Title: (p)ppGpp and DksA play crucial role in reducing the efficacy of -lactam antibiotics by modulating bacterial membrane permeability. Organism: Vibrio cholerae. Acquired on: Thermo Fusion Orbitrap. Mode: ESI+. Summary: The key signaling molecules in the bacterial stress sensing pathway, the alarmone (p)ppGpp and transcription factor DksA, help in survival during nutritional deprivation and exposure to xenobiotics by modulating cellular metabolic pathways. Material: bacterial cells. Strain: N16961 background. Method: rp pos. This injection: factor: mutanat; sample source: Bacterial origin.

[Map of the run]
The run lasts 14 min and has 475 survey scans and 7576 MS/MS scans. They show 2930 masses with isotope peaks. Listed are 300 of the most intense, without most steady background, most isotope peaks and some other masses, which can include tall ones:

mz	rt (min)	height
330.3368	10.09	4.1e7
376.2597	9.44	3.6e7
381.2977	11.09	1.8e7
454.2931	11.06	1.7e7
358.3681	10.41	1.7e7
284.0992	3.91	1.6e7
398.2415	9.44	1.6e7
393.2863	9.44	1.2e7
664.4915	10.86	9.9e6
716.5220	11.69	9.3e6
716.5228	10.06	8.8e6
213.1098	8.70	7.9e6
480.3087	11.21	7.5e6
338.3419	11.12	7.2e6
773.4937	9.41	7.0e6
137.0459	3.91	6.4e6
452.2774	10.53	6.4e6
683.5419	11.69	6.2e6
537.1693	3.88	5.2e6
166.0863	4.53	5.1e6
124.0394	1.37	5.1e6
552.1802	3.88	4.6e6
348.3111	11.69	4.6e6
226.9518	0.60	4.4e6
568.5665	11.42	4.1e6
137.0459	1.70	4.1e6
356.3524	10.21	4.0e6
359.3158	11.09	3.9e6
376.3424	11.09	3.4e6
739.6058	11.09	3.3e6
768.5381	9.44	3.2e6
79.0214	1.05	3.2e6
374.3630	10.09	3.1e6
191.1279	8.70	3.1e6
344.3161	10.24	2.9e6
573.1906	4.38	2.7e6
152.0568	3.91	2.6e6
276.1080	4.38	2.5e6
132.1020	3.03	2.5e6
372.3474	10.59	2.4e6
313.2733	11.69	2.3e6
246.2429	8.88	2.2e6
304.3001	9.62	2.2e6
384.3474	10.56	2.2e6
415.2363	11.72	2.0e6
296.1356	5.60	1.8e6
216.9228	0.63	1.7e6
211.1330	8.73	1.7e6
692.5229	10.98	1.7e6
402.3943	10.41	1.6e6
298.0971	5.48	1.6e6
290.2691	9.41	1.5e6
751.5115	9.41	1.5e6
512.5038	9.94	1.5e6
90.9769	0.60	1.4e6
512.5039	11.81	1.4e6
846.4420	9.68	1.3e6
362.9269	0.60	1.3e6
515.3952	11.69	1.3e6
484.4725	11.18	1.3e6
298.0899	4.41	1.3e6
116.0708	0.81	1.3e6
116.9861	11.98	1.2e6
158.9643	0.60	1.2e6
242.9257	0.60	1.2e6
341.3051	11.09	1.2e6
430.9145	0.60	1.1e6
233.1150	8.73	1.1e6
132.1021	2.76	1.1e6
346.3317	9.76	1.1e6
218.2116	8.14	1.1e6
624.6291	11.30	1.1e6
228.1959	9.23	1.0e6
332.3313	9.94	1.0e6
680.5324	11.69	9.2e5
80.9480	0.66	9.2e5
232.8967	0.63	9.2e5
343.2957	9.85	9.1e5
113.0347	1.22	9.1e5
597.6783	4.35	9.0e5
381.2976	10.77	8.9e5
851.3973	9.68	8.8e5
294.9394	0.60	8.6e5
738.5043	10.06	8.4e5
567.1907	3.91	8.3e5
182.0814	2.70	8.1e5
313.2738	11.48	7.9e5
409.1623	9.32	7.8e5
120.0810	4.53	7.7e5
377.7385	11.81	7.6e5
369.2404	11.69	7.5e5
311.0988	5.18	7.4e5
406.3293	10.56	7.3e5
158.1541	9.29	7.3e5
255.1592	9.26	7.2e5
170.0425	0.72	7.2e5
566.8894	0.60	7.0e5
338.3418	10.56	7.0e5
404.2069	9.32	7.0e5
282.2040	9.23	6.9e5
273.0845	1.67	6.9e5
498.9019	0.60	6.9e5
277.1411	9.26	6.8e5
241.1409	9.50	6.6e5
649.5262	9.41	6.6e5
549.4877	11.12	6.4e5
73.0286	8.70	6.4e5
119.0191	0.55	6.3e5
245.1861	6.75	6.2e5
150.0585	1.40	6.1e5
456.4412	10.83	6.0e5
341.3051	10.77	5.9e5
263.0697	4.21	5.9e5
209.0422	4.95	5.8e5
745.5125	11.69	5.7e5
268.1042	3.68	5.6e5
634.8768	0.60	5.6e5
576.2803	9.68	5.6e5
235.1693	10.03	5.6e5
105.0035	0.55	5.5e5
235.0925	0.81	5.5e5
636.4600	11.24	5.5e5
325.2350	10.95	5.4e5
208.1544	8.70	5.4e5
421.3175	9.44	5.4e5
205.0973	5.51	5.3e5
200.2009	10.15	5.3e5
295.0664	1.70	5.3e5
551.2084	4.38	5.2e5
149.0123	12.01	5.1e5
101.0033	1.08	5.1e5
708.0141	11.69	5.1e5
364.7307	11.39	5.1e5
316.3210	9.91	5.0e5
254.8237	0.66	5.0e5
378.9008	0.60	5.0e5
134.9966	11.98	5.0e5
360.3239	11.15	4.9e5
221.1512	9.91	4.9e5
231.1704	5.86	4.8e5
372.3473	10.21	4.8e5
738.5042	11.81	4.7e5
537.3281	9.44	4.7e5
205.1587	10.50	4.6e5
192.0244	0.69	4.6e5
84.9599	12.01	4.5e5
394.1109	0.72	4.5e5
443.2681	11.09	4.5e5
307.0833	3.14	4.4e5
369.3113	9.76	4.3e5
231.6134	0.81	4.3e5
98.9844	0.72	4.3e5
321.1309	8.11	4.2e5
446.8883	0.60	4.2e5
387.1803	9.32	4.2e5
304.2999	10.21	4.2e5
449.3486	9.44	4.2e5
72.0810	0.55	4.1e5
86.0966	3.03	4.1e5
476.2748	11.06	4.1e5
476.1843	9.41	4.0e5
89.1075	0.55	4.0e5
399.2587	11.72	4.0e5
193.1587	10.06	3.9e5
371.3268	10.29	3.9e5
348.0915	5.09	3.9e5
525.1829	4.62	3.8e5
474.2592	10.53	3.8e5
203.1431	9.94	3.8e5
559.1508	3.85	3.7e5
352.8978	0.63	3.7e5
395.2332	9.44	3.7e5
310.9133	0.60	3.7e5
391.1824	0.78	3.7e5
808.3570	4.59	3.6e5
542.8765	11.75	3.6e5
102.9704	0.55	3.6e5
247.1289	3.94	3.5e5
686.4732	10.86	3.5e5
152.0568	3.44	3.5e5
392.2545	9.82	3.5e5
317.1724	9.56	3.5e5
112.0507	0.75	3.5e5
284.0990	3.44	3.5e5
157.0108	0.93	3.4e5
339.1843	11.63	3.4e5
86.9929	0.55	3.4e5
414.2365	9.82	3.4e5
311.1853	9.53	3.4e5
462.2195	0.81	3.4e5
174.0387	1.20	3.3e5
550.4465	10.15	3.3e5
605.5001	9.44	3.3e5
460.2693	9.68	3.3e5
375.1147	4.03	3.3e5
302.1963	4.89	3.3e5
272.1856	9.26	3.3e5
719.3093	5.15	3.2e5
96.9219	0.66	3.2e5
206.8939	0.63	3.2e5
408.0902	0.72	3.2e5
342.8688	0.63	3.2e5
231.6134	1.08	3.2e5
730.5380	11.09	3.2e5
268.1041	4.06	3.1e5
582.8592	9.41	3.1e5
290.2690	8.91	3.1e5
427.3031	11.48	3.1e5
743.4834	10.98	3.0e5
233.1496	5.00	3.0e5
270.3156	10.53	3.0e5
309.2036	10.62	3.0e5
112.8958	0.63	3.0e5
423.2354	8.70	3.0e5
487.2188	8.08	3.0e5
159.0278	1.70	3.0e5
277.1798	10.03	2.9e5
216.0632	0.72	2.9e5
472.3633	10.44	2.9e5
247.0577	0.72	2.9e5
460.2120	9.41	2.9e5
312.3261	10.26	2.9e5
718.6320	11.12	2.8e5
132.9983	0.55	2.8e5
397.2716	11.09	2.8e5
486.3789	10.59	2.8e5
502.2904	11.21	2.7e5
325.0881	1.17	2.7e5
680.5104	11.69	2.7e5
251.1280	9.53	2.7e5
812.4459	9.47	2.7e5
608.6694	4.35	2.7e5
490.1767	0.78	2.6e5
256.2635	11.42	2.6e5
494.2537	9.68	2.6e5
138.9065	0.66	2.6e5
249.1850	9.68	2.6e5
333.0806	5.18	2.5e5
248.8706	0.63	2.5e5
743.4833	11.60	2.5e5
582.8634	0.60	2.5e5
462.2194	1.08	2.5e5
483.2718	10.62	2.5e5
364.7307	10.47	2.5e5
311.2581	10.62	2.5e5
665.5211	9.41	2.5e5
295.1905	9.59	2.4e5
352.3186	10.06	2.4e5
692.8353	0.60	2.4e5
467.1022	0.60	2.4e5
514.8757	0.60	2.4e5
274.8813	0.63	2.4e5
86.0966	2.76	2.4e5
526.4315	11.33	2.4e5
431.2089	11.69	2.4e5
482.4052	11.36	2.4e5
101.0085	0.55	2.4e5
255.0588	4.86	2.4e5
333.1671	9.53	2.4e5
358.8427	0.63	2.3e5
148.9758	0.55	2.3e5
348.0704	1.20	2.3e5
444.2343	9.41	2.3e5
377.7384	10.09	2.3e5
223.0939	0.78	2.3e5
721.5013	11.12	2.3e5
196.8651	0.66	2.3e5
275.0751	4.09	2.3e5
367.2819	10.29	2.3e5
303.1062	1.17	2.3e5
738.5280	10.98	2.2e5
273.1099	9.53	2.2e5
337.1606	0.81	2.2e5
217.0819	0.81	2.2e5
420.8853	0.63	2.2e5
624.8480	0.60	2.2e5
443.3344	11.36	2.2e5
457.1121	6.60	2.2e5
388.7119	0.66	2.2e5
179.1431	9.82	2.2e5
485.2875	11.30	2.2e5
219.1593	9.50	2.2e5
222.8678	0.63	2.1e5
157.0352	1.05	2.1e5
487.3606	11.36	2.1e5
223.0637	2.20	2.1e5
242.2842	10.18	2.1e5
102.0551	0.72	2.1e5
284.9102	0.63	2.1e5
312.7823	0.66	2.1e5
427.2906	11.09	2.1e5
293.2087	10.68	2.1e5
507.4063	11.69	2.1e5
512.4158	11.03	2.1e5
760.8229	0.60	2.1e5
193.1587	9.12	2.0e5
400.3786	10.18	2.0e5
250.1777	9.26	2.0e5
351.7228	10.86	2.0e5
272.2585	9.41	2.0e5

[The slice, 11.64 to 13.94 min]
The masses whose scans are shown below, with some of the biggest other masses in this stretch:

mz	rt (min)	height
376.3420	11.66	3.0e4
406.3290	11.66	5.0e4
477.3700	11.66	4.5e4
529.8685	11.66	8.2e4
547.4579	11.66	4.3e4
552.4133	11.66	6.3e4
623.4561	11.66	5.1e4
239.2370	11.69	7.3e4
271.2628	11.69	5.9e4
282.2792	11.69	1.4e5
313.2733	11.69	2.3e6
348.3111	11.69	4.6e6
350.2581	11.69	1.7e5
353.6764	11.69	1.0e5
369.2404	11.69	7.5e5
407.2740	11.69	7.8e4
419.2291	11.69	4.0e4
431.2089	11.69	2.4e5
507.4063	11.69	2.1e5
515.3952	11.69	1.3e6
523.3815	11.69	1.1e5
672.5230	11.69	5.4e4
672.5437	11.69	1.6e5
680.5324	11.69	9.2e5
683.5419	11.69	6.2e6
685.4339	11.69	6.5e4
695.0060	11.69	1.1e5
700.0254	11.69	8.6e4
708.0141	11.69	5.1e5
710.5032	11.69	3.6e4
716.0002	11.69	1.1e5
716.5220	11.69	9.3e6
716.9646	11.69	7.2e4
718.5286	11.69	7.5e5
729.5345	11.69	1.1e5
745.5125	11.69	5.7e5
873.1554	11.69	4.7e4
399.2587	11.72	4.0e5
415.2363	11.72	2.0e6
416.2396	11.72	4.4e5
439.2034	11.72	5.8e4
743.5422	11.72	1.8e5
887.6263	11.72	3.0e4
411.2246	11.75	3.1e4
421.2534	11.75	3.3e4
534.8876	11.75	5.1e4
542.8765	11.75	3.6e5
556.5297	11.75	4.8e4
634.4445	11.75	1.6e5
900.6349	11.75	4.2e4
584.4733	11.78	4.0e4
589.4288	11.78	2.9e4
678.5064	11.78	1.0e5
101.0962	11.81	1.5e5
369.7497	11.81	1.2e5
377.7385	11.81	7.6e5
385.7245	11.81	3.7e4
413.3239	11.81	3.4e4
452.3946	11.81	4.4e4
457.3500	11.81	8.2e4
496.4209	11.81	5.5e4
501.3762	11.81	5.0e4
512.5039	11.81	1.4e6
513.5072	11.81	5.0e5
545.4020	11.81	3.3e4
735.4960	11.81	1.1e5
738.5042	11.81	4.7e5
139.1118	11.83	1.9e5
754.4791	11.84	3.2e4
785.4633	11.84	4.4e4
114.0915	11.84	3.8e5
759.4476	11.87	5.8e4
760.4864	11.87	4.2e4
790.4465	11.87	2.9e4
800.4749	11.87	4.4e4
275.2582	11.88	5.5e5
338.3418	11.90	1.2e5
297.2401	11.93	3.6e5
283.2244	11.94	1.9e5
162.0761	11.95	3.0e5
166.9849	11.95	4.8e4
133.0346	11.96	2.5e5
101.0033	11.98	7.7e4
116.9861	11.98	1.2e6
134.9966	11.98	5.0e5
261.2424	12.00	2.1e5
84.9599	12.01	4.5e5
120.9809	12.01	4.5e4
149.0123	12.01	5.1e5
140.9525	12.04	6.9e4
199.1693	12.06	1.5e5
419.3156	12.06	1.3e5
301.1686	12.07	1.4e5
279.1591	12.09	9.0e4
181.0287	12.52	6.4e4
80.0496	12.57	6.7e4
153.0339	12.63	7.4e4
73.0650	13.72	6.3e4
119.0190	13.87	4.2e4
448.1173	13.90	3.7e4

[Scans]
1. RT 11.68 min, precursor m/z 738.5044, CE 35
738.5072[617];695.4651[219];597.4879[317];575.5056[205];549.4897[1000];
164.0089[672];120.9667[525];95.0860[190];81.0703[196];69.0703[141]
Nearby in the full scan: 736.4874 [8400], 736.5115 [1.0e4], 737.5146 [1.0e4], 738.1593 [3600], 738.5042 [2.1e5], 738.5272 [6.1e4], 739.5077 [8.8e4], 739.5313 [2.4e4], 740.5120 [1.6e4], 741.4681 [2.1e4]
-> C39H74NNaO8P+; most likely C39H74NO8P as [M+Na]+. No structure assigned. Confidence 0.93.
Peak assignments: 69.0703 C5H9+; 81.0703 C6H9+; 95.0860 C7H11+; 164.0089 C2H8NNaO4P+; 549.4897 C35H65O4+; 575.5056 C37H67O4+; 597.4879 C37H66NaO4+; 695.4651 C37H69NaO8P+; 738.5072 precursor

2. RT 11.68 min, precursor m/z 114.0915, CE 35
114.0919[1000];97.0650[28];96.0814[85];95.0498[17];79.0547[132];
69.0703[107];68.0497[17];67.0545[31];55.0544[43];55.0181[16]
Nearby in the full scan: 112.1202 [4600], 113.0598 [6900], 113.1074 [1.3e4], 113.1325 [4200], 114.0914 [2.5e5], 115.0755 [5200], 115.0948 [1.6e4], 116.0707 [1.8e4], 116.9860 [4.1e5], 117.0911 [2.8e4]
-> Ion formula C6H12NO+; adduct and structure open. Confidence 1.00.
Peak assignments: 55.0181 C3H3O+; 55.0544 C4H7+; 67.0545 C5H7+; 68.0497 C4H6N+; 69.0703 C5H9+; 79.0547 C6H7+; 96.0814 C6H10N+; 97.0650 C6H9O+; 114.0919 precursor

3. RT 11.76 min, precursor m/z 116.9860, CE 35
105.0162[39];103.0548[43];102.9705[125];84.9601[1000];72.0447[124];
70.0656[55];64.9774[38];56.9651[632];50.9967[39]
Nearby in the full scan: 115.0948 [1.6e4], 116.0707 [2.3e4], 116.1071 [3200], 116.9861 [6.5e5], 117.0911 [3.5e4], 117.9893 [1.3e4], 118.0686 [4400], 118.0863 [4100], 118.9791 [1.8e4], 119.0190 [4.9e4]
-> Likely inorganic or metal-containing ion. Confidence 0.80.

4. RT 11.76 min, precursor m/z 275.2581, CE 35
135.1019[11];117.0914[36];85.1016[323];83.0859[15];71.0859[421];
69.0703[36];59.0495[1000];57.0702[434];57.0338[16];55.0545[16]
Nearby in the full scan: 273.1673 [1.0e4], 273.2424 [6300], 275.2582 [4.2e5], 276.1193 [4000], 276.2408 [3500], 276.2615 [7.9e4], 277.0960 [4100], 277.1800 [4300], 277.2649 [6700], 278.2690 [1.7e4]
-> C16H35O3+; most likely C16H34O3 as [M+H]+. No structure assigned. Confidence 0.99.
Structure candidates for C16H34O3 [M+H]+, most likely first: 1-(1-decoxypropan-2-yloxy)propan-2-ol, CCCCCCCCCCOCC(C)OCC(C)O 0.11; CC(C)CCCC(C)CCOCC(C)OCC(C)O (in silico) 0.08; not listed 0.81
Peak assignments: 57.0702 C4H9+; 59.0495 C3H7O+; 71.0859 C5H11+; 85.1016 C6H13+

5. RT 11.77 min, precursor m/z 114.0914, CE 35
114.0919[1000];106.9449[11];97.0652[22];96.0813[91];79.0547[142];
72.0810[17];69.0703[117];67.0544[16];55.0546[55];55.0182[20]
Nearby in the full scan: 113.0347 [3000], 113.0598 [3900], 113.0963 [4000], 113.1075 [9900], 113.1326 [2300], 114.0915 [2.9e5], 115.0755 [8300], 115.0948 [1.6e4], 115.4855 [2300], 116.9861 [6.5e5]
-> Ion formula C6H12NO+; adduct and structure open. Confidence 1.00.
Peak assignments: 55.0182 C3H3O+; 55.0546 C4H7+; 67.0544 C5H7+; 69.0703 C5H9+; 72.0810 C4H10N+; 79.0547 C6H7+; 96.0813 C6H10N+; 97.0652 C6H9O+; 114.0919 precursor

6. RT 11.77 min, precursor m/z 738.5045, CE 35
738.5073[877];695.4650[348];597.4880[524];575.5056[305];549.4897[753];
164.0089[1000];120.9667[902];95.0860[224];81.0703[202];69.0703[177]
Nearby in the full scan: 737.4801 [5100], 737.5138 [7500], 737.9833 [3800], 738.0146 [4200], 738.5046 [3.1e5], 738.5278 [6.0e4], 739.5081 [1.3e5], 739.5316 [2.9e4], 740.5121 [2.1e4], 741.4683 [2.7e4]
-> C39H74NNaO8P+; most likely C39H74NO8P as [M+Na]+. No structure assigned. Confidence 0.93.
Peak assignments: 69.0703 C5H9+; 81.0703 C6H9+; 95.0860 C7H11+; 164.0089 C2H8NNaO4P+; 549.4897 C35H65O4+; 597.4880 C37H66NaO4+; 695.4650 C37H69NaO8P+; 738.5073 precursor

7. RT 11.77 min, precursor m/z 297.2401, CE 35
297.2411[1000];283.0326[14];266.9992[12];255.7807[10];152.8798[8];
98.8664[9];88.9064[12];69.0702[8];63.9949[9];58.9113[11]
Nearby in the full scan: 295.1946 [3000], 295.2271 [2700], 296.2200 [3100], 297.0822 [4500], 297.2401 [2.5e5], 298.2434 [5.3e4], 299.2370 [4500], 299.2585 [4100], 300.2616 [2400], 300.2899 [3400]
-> Ion formula C16H34NaO3+; adduct and structure open. This ion alone may not settle the call.

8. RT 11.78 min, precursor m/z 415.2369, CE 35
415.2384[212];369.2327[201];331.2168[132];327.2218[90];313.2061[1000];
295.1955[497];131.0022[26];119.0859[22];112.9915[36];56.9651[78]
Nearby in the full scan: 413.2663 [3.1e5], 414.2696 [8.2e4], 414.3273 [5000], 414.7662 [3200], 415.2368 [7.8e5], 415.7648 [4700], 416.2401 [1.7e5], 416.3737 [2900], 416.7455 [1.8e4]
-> Mass differences fit CH2O2 to 369.2327. Ranked ion formulas (unconfirmed): C18H41O6P2+, score 0.44.

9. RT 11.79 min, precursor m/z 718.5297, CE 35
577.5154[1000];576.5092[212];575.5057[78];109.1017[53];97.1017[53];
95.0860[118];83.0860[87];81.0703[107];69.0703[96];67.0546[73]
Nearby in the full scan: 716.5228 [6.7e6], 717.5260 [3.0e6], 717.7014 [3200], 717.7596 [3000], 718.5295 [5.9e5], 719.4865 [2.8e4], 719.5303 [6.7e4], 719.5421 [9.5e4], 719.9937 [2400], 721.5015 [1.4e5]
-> By mass alone: 109.1017 C8H13+, 97.1017 C7H13+, 95.0860 C7H11+, 83.0860 C6H11+, 81.0703 C6H9+, 69.0703 C5H9+, 67.0546 C5H7+.

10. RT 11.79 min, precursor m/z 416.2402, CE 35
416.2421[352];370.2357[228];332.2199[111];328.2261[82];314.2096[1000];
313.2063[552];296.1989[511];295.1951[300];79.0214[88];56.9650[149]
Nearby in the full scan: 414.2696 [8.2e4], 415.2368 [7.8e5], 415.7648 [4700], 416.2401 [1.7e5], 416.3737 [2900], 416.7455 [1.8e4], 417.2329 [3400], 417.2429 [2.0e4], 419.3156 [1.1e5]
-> Mass differences fit CH2O2 to 370.2357.

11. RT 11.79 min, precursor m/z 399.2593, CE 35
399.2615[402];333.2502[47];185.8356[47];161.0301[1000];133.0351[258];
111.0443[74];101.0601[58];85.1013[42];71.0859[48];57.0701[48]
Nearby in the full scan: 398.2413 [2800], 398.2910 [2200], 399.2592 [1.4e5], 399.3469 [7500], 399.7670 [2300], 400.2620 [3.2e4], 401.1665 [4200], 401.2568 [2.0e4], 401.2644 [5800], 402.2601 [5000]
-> By mass alone: 111.0443 C6H7O2+, 101.0601 C5H9O2+.

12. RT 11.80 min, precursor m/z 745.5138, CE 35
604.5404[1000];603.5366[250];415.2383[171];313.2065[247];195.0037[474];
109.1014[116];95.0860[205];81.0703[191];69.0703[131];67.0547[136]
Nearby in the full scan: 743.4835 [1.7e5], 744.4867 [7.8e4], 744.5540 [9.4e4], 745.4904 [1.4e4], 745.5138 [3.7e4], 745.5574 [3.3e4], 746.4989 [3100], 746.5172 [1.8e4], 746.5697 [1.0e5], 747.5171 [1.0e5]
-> By mass alone: 109.1014 C8H13+, 95.0860 C7H11+, 81.0703 C6H9+, 69.0703 C5H9+, 67.0547 C5H7+. The spectrum may be mixed.

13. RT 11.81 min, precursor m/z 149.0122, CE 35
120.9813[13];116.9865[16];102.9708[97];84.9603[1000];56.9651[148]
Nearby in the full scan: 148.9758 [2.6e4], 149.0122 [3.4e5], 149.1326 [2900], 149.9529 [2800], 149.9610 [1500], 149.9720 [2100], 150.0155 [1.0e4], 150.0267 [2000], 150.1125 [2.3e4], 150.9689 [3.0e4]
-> Probably not a sample metabolite as such: calcium adduct ion, CaC3H9O4+. Confidence 0.96.

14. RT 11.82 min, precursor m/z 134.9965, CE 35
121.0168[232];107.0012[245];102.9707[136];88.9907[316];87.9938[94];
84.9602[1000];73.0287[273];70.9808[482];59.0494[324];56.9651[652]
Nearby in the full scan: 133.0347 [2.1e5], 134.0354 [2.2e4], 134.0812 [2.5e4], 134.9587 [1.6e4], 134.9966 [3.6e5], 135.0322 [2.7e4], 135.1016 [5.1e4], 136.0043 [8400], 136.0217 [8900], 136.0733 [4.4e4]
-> Likely metal adduct ion. Confidence 0.85.

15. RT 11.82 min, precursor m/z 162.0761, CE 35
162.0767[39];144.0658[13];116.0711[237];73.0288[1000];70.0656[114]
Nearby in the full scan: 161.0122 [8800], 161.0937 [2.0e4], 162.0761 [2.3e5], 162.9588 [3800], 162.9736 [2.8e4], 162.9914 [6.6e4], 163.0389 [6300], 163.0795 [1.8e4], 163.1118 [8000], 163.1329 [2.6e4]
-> Ion formula C6H12NO4+; adduct and structure open. Confidence 0.99.
Peak assignments: 70.0656 C4H8N+; 73.0288 C3H5O2+; 116.0711 C5H10NO2+; 162.0767 precursor

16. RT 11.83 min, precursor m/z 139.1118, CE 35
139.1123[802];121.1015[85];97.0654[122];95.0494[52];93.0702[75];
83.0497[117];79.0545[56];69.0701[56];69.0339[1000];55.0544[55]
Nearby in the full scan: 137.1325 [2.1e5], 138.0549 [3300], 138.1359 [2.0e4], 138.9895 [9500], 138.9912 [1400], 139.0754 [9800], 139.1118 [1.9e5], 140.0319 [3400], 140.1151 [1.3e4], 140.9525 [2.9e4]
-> [M+H]+ of Isophorone (C9H14O); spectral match. CC1=CC(=O)CC(C)(C)C1.
Peak assignments: 55.0544 C4H7+; 69.0339 C4H5O+; 79.0545 C6H7+; 83.0497 C5H7O+; 93.0702 C7H9+; 97.0654 C6H9O+; 121.1015 C9H13+; 139.1123 precursor

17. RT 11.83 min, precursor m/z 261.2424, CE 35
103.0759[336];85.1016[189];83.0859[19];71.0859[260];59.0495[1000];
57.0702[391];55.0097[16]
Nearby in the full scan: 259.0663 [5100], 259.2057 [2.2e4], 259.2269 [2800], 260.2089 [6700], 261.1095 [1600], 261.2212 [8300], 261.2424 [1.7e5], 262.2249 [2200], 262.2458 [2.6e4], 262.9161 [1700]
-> C15H33O3+; most likely C15H32O3 as [M+H]+. No structure assigned. Confidence 0.97.
Structure candidates for C15H32O3 [M+H]+, most likely first: 1-[2-(2-methoxyethoxy)ethoxy]decane, CCCCCCCCCCOCCOCCOC 0.45; not listed 0.55
Peak assignments: 57.0702 C4H9+; 59.0495 C3H7O+; 71.0859 C5H11+; 85.1016 C6H13+; 103.0759 C5H11O2+

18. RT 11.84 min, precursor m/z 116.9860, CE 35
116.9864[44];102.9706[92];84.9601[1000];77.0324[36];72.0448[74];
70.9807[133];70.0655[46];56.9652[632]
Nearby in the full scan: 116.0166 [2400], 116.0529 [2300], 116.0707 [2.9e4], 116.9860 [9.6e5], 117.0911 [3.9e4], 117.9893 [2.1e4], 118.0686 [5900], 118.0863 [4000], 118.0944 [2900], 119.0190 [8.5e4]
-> Likely inorganic or metal-containing ion. Confidence 0.80.

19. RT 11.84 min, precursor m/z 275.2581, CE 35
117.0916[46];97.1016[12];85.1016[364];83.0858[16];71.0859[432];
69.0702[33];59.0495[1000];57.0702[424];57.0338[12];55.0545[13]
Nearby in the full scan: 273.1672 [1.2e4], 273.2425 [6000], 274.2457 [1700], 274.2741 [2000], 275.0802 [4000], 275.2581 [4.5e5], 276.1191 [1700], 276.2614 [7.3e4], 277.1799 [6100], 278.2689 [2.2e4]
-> C16H35O3+; most likely C16H34O3 as [M+H]+. No structure assigned. Confidence 0.99.
Structure candidates for C16H34O3 [M+H]+, most likely first: 1-(1-decoxypropan-2-yloxy)propan-2-ol, CCCCCCCCCCOCC(C)OCC(C)O 0.11; CC(C)CCCC(C)CCOCC(C)OCC(C)O (in silico) 0.08; not listed 0.81
Peak assignments: 57.0702 C4H9+; 59.0495 C3H7O+; 71.0859 C5H11+; 85.1016 C6H13+; 117.0916 C6H13O2+

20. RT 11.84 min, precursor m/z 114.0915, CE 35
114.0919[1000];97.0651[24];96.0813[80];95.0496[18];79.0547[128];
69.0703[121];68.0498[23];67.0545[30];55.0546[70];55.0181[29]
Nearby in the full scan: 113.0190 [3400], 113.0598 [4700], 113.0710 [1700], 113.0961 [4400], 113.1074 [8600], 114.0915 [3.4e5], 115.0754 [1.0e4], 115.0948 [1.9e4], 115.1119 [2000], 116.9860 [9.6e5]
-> Ion formula C6H12NO+; adduct and structure open. Confidence 1.00.
Peak assignments: 55.0181 C3H3O+; 55.0546 C4H7+; 67.0545 C5H7+; 68.0498 C4H6N+; 69.0703 C5H9+; 79.0547 C6H7+; 96.0813 C6H10N+; 97.0651 C6H9O+; 114.0919 precursor

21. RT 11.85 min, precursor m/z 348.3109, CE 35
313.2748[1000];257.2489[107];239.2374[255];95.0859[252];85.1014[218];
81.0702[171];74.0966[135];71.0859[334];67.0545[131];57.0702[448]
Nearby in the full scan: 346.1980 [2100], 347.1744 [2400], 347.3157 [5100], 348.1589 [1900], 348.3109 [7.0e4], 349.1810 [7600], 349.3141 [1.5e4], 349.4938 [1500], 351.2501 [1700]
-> Ion formula C19H42NO4+; adduct and structure open. Confidence 1.00.
Peak assignments: 57.0702 C4H9+; 67.0545 C5H7+; 71.0859 C5H11+; 81.0702 C6H9+; 85.1014 C6H13+; 95.0859 C7H11+; 239.2374 C16H31O+; 257.2489 C16H33O2+; 313.2748 C19H37O3+

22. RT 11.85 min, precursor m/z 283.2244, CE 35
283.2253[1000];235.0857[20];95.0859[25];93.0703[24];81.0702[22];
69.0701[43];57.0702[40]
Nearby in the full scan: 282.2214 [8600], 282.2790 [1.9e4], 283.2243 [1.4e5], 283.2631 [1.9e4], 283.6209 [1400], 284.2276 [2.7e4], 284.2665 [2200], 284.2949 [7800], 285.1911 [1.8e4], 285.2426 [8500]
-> C15H32NaO3+; most likely C15H32O3 as [M+Na]+. No structure assigned. This ion alone may not settle the call. Confidence 0.90.
Peak assignments: 57.0702 C4H9+; 69.0701 C5H9+; 81.0702 C6H9+; 93.0703 C7H9+; 95.0859 C7H11+; 283.2253 precursor

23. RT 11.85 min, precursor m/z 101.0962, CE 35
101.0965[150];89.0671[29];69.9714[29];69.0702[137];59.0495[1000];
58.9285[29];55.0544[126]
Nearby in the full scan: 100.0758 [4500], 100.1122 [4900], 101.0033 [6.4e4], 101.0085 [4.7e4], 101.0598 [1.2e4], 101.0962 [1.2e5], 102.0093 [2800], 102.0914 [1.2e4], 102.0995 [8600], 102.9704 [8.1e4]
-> C6H13O+; most likely C6H12O as [M+H]+. No structure assigned. Confidence 0.86. Class: Organooxygen compounds. The spectrum may be mixed.
Peak assignments: 55.0544 C4H7+; 59.0495 C3H7O+; 69.0702 C5H9+; 101.0965 precursor

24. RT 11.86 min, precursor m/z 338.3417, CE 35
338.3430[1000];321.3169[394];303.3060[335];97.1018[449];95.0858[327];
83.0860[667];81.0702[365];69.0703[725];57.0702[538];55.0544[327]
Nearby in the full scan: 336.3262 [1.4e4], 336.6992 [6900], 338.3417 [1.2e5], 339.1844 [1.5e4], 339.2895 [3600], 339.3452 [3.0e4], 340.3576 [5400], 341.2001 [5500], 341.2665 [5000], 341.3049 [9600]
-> Level 3: C22H43NO | [M+H]+ | FA 22:1 amide or isomer.
Peak assignments: 55.0544 C4H7+; 57.0702 C4H9+; 69.0703 C5H9+; 81.0702 C6H9+; 83.0860 C6H11+; 95.0858 C7H11+; 97.1018 C7H13+; 338.3430 precursor

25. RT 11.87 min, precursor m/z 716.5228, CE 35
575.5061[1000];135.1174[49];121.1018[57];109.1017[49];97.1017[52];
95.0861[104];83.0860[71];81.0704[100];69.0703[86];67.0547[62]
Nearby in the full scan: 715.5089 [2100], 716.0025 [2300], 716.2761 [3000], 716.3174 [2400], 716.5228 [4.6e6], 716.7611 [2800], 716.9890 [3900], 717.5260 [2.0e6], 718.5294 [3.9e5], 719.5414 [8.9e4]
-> Lipid: PE 34:2 (C39H74NO8P, [M+H]+).
Peak assignments: 67.0547 C5H7+; 69.0703 C5H9+; 81.0704 C6H9+; 83.0860 C6H11+; 95.0861 C7H11+; 97.1017 C7H13+; 109.1017 C8H13+; 121.1018 C9H13+; 135.1174 C10H15+; 575.5061 C37H67O4+

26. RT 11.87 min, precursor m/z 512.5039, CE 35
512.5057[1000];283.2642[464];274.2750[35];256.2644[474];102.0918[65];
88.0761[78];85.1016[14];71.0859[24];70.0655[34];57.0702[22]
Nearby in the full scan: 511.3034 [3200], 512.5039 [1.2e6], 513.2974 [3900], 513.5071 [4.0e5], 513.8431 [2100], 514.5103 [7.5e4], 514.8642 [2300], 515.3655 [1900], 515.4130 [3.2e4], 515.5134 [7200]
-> Ion formula C32H66NO3+; adduct and structure open. Confidence 0.99.
Peak assignments: 57.0702 C4H9+; 70.0655 C4H8N+; 71.0859 C5H11+; 88.0761 C4H10NO+; 102.0918 C5H12NO+; 256.2644 C16H34NO+; 274.2750 C16H36NO2+; 283.2642 C18H35O2+; 512.5057 precursor

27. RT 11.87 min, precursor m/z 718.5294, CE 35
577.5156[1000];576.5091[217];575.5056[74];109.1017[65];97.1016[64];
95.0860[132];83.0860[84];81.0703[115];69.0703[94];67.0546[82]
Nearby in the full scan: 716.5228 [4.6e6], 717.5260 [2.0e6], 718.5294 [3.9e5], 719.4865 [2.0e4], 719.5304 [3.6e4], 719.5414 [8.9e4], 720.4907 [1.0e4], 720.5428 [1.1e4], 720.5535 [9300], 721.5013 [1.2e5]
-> By mass alone: 109.1017 C8H13+, 97.1016 C7H13+, 95.0860 C7H11+, 83.0860 C6H11+, 81.0703 C6H9+, 69.0703 C5H9+, 67.0546 C5H7+.

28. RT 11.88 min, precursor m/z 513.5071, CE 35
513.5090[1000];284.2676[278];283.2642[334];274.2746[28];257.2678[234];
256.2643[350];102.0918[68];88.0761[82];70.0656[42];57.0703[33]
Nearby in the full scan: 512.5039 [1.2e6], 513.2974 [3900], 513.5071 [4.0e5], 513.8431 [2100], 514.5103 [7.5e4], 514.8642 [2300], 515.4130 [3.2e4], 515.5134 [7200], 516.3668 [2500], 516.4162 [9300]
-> Ion formula C32H66NO3+; adduct and structure open. The selected precursor is its M+1 isotope peak. Confidence 0.97.

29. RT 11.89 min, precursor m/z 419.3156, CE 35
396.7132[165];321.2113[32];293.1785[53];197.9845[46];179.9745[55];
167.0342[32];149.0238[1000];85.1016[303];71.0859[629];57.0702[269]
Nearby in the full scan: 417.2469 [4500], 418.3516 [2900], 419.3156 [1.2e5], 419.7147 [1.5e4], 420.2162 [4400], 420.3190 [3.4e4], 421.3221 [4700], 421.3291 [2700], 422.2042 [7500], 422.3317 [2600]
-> C26H43O4+ fits the precursor's mass; [M+H]+ of C26H42O4. Structure not assigned.
Peak assignments: 57.0702 C4H9+; 71.0859 C5H11+; 85.1016 C6H13+; 149.0238 C8H5O3+

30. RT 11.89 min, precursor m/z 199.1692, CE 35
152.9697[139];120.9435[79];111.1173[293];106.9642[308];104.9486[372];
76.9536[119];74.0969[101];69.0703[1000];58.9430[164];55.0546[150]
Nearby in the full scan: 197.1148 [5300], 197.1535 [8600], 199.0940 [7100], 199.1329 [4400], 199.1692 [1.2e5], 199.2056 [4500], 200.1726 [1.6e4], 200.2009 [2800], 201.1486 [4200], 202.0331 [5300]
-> Ion formula C12H23O2+; adduct and structure open. Confidence 1.00.
Peak assignments: 55.0546 C4H7+; 69.0703 C5H9+; 111.1173 C8H15+

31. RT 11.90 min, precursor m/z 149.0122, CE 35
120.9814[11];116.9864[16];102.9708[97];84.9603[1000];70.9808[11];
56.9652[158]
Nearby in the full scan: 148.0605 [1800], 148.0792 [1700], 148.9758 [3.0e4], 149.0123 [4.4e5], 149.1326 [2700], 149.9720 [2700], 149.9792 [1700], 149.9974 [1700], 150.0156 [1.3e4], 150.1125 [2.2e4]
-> Probably not a sample metabolite as such: calcium adduct ion, CaC3H9O4+. Confidence 0.96.

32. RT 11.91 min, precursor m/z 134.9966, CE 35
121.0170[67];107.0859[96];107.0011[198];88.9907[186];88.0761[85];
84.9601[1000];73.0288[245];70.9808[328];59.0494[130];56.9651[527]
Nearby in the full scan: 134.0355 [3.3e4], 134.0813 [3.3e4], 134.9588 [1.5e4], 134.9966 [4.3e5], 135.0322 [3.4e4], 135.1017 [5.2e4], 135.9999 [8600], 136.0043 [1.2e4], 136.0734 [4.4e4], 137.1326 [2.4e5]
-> Likely metal adduct ion. Confidence 0.85.

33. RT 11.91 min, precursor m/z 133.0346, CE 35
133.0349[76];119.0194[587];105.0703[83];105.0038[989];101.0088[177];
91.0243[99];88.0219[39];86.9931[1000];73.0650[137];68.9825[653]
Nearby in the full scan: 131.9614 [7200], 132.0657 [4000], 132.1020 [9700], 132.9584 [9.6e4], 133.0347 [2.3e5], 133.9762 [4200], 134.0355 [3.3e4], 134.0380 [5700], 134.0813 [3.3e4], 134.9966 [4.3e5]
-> Probably not a sample metabolite as such: magnesium adduct ion, MgC3H9O4+. Confidence 0.97.

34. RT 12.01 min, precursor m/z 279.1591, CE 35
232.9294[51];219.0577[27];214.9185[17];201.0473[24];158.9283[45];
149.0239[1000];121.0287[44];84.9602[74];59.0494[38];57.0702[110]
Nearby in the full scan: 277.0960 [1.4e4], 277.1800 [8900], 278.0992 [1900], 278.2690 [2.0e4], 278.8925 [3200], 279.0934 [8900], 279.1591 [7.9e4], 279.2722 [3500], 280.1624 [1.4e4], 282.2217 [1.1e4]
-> [M+H]+ of Dibutyl phthalate (C16H22O4); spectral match. CCCCOC(=O)c1ccccc1C(=O)OCCCC Could also be O=C1CCC2(CC1)OOC1(O2)C2CC3CC(C2)CC1C3.
Peak assignments: 57.0702 C4H9+; 121.0287 C7H5O2+; 149.0239 C8H5O3+

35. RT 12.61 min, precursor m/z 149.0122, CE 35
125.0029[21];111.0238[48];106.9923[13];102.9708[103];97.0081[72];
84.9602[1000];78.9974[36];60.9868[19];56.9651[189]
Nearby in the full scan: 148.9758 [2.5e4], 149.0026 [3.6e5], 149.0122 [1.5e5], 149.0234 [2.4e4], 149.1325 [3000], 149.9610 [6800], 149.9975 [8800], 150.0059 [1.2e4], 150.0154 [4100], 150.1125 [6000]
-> Probably not a sample metabolite as such: calcium adduct ion, CaC3H9O4+. Confidence 0.54. The spectrum may be mixed.

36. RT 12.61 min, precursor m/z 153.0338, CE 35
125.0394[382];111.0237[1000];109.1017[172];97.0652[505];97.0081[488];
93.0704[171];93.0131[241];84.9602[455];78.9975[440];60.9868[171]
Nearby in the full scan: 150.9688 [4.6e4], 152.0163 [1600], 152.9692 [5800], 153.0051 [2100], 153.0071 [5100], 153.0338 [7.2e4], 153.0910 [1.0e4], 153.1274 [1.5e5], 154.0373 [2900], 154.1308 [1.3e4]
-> Mass differences fit CO to 125.0394, C2H2O to 111.0237. The spectrum may be mixed.

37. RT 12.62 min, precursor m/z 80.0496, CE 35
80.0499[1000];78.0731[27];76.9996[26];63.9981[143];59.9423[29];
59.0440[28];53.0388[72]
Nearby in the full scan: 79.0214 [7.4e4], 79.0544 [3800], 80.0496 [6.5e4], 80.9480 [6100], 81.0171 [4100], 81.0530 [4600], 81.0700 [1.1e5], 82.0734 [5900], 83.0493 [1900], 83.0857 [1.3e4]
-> Tentative composition C5H6N+.

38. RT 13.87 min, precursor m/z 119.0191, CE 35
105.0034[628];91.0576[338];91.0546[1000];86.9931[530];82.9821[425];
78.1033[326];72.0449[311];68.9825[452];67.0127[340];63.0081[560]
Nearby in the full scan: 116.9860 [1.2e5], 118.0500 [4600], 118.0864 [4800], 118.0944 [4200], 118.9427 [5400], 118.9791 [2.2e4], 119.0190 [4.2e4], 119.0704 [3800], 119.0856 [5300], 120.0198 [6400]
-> Probably not a sample metabolite as such: magnesium adduct ion, MgC2H7O4+. This scan alone may not settle the call. Confidence 0.73.

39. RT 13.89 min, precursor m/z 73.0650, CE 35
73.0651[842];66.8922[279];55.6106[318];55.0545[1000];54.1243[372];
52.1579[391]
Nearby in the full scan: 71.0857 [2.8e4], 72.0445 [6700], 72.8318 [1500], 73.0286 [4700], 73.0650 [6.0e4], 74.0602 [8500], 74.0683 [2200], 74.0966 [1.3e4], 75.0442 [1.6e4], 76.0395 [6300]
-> Ion formula C4H9O+; adduct and structure open.

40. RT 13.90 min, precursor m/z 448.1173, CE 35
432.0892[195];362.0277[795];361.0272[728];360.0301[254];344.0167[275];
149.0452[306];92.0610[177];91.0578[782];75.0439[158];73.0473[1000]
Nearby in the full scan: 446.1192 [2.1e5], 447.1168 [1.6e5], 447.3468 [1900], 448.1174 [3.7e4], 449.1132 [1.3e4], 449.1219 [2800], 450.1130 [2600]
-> Likely metal adduct ion. Confidence 0.89.

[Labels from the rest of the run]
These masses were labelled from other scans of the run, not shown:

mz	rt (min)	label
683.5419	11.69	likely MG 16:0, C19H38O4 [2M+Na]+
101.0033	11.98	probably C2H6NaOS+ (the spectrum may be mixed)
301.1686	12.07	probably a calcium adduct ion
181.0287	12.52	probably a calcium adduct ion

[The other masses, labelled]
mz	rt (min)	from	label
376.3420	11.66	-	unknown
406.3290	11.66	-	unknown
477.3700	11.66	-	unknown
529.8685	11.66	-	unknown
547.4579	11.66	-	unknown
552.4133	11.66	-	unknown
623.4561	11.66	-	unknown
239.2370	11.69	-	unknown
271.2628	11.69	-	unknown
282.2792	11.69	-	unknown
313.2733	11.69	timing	probably [M+H-H2O]+ of the molecule that gives 683.5419 (likely MG 16:0)
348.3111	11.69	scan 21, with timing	probably [M+NH4]+ of the molecule that gives 683.5419 (likely MG 16:0)
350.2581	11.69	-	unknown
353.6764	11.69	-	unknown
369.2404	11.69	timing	probably [M+K]+ of the molecule that gives 683.5419 (likely MG 16:0)
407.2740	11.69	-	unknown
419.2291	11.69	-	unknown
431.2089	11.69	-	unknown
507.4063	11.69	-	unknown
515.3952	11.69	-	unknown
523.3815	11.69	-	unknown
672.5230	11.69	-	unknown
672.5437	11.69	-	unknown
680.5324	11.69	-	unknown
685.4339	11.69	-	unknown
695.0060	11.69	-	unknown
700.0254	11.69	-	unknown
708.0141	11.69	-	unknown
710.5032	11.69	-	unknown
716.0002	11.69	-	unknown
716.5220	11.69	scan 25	PE 34:2, C39H74NO8P [M+H]+
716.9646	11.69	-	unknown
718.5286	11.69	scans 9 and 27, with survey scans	probably an isotope peak of 716.5220
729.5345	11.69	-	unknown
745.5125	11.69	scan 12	unknown
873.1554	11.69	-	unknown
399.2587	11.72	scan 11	unknown
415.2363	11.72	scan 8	unknown
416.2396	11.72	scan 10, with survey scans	probably an isotope peak of 415.2363
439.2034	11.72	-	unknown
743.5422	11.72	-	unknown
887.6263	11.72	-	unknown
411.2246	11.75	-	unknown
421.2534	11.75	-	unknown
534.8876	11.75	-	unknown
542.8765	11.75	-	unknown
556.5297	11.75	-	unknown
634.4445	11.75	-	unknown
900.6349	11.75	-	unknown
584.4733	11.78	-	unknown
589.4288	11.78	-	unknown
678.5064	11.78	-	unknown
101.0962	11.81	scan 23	probably C6H12O [M+H]+ (the spectrum may be mixed)
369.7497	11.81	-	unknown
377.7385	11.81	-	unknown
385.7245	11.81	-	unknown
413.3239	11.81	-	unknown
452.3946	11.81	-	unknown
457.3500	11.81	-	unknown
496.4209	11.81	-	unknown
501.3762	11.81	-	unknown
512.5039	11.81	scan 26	C32H66NO3+
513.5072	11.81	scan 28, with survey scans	probably an isotope peak of 512.5039
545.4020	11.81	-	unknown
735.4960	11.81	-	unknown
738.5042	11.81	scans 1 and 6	probably C39H74NO8P [M+Na]+
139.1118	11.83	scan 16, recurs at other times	putatively Isophorone, C9H14O [M+H]+ (perhaps background, or a peak's tail)
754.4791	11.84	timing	probably [M+K]+ of the molecule that gives 738.5042 (C39H74NO8P)
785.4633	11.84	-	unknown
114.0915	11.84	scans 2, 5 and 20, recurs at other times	C6H12NO+ (perhaps background, or a peak's tail)
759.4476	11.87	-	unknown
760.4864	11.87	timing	probably [M+2Na-H]+ of the molecule that gives 738.5042 (C39H74NO8P)
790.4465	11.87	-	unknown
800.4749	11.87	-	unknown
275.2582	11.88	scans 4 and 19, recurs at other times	probably C16H34O3 [M+H]+ (perhaps background, or a peak's tail)
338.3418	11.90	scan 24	tentatively FA 22:1 amide or an isomer, C22H43NO [M+H]+, usually a lab contaminant
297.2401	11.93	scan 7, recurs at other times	probably C16H34NaO3+ (perhaps background, or a peak's tail)
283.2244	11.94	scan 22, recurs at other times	probably C15H32O3 [M+Na]+ (perhaps background, or a peak's tail)
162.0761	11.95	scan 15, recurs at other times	C6H12NO4+ (perhaps background, or a peak's tail)
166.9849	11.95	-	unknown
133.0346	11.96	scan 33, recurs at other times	probably a magnesium adduct ion (perhaps background, or a peak's tail)
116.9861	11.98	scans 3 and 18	probably an inorganic or metal-containing ion
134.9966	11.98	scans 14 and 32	probably a metal adduct ion
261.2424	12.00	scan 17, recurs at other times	probably C15H32O3 [M+H]+ (perhaps background, or a peak's tail)
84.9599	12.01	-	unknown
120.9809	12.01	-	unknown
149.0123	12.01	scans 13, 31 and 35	probably a calcium adduct ion
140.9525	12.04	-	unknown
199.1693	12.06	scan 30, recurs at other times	C12H23O2+ (perhaps background, or a peak's tail)
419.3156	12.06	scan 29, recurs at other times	probably C26H42O4 [M+H]+ (perhaps background, or a peak's tail)
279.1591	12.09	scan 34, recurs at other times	putatively Dibutyl phthalate or an isomer, C16H22O4 [M+H]+, usually a lab contaminant (perhaps background, or a peak's tail)
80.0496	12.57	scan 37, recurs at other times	tentatively C5H6N+ (perhaps background, or a peak's tail)
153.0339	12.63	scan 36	unknown
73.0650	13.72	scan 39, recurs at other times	probably C4H9O+ (perhaps background, or a peak's tail)
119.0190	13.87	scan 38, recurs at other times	probably a magnesium adduct ion (perhaps background, or a peak's tail)
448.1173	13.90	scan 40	probably a metal adduct ion

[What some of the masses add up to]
- At 11.69 min, 4 masses probably come from one molecule, likely MG 16:0 (C19H38O4): 683.5419 [2M+Na]+, 348.3111 [M+NH4]+, 369.2404 [M+K]+ and 313.2733 [M+H-H2O]+.
- At 11.81 min, 3 masses probably come from one molecule, C39H74NO8P: 738.5042 [M+Na]+, 754.4791 [M+K]+ and 760.4864 [M+2Na-H]+.